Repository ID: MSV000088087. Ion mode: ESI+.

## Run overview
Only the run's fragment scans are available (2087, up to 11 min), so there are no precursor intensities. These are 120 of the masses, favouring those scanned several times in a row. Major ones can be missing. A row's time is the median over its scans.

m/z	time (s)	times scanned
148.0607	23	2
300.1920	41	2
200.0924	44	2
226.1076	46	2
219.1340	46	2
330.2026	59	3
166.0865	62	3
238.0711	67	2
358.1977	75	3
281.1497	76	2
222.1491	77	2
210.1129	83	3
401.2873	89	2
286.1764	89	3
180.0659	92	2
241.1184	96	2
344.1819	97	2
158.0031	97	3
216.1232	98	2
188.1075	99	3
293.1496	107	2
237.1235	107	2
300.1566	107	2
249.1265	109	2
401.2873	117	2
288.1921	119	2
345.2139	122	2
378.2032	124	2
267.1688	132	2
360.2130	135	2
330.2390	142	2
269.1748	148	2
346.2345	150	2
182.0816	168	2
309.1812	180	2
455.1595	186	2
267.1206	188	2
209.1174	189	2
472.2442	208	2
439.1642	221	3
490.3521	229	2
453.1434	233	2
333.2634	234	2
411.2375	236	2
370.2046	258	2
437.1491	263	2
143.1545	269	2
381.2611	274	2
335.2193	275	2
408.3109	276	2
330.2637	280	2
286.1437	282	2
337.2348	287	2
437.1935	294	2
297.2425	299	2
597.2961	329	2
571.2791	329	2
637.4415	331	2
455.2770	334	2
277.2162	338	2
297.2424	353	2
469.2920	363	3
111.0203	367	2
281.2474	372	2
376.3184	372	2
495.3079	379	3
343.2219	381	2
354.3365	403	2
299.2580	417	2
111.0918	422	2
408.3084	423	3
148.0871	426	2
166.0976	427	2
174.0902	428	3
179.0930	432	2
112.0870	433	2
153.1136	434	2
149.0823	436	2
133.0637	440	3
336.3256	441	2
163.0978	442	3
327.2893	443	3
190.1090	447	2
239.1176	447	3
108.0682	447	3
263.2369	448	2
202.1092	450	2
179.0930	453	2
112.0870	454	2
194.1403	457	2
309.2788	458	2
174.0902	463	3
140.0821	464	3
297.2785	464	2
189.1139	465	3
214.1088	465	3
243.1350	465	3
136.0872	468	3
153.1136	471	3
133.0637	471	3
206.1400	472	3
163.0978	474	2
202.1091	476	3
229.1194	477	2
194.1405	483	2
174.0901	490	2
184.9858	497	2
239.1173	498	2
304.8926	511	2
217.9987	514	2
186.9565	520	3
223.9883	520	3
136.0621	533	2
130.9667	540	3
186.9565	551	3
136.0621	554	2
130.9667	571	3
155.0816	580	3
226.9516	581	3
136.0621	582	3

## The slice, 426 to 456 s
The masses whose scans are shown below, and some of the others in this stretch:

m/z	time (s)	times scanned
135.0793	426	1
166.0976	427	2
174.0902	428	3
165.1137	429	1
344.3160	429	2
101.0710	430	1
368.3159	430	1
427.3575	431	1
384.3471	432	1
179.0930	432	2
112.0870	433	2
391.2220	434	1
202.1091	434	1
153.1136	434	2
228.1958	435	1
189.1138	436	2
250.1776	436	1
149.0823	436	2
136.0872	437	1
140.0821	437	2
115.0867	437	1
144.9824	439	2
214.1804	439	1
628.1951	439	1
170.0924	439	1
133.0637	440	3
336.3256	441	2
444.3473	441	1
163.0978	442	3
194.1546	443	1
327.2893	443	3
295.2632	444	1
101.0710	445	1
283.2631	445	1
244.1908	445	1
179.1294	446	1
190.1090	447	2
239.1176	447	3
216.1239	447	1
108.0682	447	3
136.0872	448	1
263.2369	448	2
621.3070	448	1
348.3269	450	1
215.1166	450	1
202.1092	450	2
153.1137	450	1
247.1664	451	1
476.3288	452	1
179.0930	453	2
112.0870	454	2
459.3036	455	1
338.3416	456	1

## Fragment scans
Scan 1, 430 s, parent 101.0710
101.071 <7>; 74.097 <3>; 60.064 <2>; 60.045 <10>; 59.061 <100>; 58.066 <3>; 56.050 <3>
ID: Mass differences fit C2H2O to 59.061. Ion C4H9N2O+, likely [M+H]+ of C4H8N2O; structure open. Likely class: Carboxylic acids and derivatives.
Possible structures for C4H8N2O [M+H]+ (probability):
  20% N-(1-aminoethylidene)acetamide, CC(=O)N=C(C)N
  5% N-(methyliminomethyl)acetamide, CN=CNC(C)=O
  75% something else

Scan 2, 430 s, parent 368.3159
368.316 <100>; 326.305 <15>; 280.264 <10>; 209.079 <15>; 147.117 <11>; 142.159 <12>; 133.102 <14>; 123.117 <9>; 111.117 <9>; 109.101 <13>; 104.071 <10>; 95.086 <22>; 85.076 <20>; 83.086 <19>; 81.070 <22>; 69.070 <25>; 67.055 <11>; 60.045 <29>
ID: Mass differences fit C2H2O to 326.305. Assigned ions: 81.070 C6H9+, 69.070 C5H9+, 60.045 C2H6NO+. Ion formula probably C22H42NO3+.

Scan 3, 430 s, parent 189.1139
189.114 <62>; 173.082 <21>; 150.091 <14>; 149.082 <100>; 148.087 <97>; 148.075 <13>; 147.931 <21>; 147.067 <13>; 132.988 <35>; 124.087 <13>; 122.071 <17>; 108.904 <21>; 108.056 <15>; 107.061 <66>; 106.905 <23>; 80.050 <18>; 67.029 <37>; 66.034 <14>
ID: Mass differences fit C3H6 to 147.067. Ion formula probably C10H13N4+.

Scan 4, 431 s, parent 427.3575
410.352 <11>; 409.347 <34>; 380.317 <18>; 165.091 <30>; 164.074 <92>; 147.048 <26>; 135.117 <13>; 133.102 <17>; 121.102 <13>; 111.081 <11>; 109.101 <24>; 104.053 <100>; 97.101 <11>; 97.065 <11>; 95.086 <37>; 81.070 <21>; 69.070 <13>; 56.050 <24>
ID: Mass differences fit H2O to 409.347. The ion is C29H47O2+. This scan alone may not settle the call. Some main peaks are unassigned, so the spectrum may be mixed.

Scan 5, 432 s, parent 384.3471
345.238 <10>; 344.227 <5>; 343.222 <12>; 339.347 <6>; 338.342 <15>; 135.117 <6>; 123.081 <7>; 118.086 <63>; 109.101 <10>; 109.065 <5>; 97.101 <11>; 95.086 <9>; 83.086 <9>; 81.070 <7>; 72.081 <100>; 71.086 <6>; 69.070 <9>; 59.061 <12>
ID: Assigned ions: 338.342 C22H44NO+, 118.086 C5H12NO2+, 109.101 C8H13+, 97.101 C7H13+, 72.081 C4H10N+, 69.070 C5H9+. Ion C23H46NO3+, likely [M+H]+ of C23H45NO3; structure open. Likely class: Carboxylic acids and derivatives.
Possible structures for C23H45NO3 [M+H]+ (probability):
  6% 2-(octadecanoylamino)pentanoic acid, CCCCCCCCCCCCCCCCCC(=O)NC(CCC)C(=O)O
  4% N-Stearoyl valine, CCCCCCCCCCCCCCCCCC(=O)NC(C(=O)O)C(C)C
  90% something else

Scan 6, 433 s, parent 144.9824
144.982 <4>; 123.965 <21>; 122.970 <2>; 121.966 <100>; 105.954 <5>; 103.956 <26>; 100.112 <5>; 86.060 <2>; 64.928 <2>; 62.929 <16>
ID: Reads as inorganic or metal-containing ion.

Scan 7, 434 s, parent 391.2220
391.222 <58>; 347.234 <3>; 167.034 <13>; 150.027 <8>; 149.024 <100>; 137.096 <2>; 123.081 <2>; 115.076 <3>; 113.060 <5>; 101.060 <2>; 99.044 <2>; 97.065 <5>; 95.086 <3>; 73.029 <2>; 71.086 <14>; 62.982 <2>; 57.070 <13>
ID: By mass alone: 71.086 C5H11+, 57.070 C4H9+. Candidate ion formulas, none certain: C21H31N2O5+, score 0.29; C17H37NaO6P+, score 0.19.

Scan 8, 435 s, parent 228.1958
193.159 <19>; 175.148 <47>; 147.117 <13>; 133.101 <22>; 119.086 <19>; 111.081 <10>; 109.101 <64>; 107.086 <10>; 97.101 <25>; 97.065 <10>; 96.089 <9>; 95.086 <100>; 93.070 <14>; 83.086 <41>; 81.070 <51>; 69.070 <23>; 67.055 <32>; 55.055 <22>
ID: The ion is C13H26NO2+. Likely class: Fatty Acyls.

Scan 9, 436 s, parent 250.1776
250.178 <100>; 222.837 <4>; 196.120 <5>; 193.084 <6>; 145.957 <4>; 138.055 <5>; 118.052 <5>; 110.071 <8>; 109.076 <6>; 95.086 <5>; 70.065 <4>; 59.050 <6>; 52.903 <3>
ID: The ion is C13H25NNaO2+. This ion alone may not settle the call.

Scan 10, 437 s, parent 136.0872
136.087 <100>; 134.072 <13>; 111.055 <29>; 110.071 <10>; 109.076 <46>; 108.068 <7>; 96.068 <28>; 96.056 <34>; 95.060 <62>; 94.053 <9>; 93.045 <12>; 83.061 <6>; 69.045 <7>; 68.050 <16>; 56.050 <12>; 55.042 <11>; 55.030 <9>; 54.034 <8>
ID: The ion is C7H10N3+.

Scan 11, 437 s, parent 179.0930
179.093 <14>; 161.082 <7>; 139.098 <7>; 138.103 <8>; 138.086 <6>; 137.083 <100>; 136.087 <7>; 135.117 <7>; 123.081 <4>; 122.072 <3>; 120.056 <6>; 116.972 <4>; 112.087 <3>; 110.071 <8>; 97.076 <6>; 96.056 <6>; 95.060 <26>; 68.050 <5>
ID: Mass differences fit C2H2O to 137.083. Assigned ions: 137.083 C6H9N4+, 110.071 C5H8N3+, 95.060 C5H7N2+. Ion C8H11N4O+, likely [M+H]+ of C8H10N4O; structure open.

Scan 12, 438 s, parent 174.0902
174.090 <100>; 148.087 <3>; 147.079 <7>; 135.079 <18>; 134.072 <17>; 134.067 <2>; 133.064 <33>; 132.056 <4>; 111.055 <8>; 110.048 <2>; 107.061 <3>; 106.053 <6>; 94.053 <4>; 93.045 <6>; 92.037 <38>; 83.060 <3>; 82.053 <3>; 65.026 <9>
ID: Mass differences fit HCN to 147.079. By mass alone: 134.072 C7H8N3+, 132.056 C7H6N3+, 107.061 C6H7N2+.

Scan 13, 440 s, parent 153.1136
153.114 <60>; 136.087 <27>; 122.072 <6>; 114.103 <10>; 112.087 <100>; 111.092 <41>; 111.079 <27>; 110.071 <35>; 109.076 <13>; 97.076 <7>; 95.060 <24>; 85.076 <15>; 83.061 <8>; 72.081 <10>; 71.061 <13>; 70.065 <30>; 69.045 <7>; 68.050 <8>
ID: The ion is C7H13N4+.

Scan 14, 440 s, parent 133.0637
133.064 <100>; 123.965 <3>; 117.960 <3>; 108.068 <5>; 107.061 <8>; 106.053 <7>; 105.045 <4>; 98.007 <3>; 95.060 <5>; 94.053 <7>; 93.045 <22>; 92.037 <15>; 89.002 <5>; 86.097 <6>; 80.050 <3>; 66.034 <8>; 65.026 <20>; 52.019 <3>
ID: Mass differences fit HCN to 106.053. By mass alone: 105.045 C6H5N2+, 93.045 C5H5N2+, 86.097 C5H12N+, 66.034 C4H4N+. Often a marker: 86.097 (leucine or isoleucine immonium); isomers are possible.

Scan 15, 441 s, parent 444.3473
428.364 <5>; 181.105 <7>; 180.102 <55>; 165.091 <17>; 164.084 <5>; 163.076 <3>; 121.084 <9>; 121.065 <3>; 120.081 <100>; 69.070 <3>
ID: Ion C28H46NO3+, likely [M+H]+ of C28H45NO3; structure open. Likely class: Carboxylic acids and derivatives.
Possible structures for C28H45NO3 [M+H]+ (probability):
  19% CCCCCCCCCCCCCCCC=CC(=O)NC(Cc1ccccc1)C(=O)OC (in silico)
  81% something else

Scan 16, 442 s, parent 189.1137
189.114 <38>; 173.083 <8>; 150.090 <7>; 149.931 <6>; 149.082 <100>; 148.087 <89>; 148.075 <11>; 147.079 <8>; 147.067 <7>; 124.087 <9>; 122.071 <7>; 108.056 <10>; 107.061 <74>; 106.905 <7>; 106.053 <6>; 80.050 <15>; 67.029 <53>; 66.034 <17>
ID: Ion formula probably C10H13N4+.

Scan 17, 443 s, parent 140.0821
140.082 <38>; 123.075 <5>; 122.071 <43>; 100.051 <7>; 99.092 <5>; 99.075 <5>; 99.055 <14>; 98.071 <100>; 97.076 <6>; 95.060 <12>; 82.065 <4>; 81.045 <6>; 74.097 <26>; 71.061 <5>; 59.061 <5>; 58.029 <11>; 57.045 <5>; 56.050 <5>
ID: The ion is C6H10N3O+.

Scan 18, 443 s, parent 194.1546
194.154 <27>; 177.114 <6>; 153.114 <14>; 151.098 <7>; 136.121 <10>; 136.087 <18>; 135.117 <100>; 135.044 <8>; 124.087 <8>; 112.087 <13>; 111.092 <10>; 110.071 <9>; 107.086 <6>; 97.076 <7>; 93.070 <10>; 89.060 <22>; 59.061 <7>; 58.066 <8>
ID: Ion formula probably C12H20NO+. This ion alone may not settle the call.

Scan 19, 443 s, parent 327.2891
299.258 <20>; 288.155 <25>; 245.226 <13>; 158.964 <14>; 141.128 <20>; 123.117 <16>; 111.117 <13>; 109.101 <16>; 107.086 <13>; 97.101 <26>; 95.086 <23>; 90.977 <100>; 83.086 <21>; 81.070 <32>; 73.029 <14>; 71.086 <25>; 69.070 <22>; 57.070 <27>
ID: Mass differences fit C2H4 to 299.258. Ion C20H39O3+, likely [M+H]+ of C20H38O3; structure open. Likely class: Fatty Acyls.

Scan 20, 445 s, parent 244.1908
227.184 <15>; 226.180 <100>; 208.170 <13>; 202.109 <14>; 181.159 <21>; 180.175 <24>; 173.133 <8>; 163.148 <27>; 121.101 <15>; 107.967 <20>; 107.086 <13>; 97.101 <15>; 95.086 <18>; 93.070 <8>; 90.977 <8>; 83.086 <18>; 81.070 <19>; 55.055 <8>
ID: Ion C13H26NO3+, likely [M+H]+ of C13H25NO3; structure open. Likely class: Fatty Acyls.
Possible structures for C13H25NO3 [M+H]+ (probability):
  21% 13-amino-13-oxotridecanoic acid, NC(=O)CCCCCCCCCCCC(=O)O (in silico)
  79% something else

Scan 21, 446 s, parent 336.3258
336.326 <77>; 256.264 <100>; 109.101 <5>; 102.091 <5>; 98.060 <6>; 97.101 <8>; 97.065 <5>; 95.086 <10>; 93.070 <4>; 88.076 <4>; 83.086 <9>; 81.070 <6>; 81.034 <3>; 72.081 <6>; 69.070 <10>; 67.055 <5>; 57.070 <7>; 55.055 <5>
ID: Ion formula probably C22H42NO+.

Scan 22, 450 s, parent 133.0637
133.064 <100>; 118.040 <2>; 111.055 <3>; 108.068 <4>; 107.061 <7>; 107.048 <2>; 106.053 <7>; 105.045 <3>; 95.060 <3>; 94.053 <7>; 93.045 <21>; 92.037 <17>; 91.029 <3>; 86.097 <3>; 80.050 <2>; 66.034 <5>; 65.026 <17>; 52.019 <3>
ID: Mass differences fit HCN to 106.053. By mass alone: 105.045 C6H5N2+, 93.045 C5H5N2+, 91.029 C5H3N2+, 86.097 C5H12N+, 66.034 C4H4N+.

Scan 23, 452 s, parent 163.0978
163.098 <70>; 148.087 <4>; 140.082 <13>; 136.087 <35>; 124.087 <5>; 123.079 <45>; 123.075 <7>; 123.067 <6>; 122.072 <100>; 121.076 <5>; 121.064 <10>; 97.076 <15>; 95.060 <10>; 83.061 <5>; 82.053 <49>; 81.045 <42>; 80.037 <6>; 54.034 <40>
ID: The ion is C8H11N4+.

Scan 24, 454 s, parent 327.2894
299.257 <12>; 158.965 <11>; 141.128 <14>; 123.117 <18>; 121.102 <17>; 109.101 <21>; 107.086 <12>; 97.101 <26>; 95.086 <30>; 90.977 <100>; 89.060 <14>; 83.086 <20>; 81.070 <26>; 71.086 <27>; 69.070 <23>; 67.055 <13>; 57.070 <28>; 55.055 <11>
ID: Ion C20H39O3+, likely [M+H]+ of C20H38O3; structure open. Likely class: Fatty Acyls.

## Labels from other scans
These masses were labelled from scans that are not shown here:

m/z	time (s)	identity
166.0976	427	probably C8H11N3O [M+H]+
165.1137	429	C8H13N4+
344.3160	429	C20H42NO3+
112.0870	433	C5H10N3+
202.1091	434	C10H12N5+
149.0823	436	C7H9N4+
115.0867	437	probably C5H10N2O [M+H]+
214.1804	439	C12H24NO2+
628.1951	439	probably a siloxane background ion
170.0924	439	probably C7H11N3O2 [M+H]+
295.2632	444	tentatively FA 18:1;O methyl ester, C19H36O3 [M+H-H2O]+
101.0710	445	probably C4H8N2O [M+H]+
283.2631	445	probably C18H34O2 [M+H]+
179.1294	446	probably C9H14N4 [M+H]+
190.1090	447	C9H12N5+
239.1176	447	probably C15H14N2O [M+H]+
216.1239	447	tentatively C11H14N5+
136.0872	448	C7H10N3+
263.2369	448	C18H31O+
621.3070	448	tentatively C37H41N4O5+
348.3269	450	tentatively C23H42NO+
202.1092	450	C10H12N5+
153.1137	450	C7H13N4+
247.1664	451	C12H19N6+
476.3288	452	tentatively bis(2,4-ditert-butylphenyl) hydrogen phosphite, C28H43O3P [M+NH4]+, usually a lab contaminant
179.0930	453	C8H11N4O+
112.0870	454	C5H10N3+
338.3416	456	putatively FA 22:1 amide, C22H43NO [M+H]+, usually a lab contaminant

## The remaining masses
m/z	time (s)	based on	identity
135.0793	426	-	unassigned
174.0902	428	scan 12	unassigned
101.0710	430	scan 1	probably C4H8N2O [M+H]+
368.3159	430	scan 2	tentatively C22H42NO3+
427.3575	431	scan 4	probably C29H47O2+ (the spectrum may be mixed)
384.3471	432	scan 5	probably C23H45NO3 [M+H]+
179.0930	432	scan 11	probably C8H10N4O [M+H]+
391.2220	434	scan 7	unassigned
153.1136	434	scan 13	C7H13N4+
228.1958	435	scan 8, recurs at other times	C13H26NO2+ (perhaps background, or a peak's tail)
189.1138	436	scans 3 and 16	tentatively C10H13N4+
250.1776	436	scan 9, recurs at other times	probably C13H25NNaO2+ (perhaps background, or a peak's tail)
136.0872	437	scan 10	C7H10N3+
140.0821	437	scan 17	C6H10N3O+
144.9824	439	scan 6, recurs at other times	probably an inorganic or metal-containing ion (perhaps background, or a peak's tail)
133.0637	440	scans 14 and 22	unassigned
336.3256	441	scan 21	tentatively C22H42NO+
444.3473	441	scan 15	probably C28H45NO3 [M+H]+
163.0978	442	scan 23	C8H11N4+
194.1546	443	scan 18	tentatively C12H20NO+
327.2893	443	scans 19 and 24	probably C20H38O3 [M+H]+
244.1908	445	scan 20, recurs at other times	probably C13H25NO3 [M+H]+ (perhaps background, or a peak's tail)
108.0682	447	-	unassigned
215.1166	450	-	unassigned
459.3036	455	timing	probably [M+H]+ of the molecule that gives 476.3288 (C28H43O3P), usually a lab contaminant

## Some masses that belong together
- At 452 s, 2 masses probably come from one molecule, tentatively bis(2,4-ditert-butylphenyl) hydrogen phosphite (C28H43O3P), usually a lab contaminant: 476.3288 [M+NH4]+ and 459.3036 [M+H]+.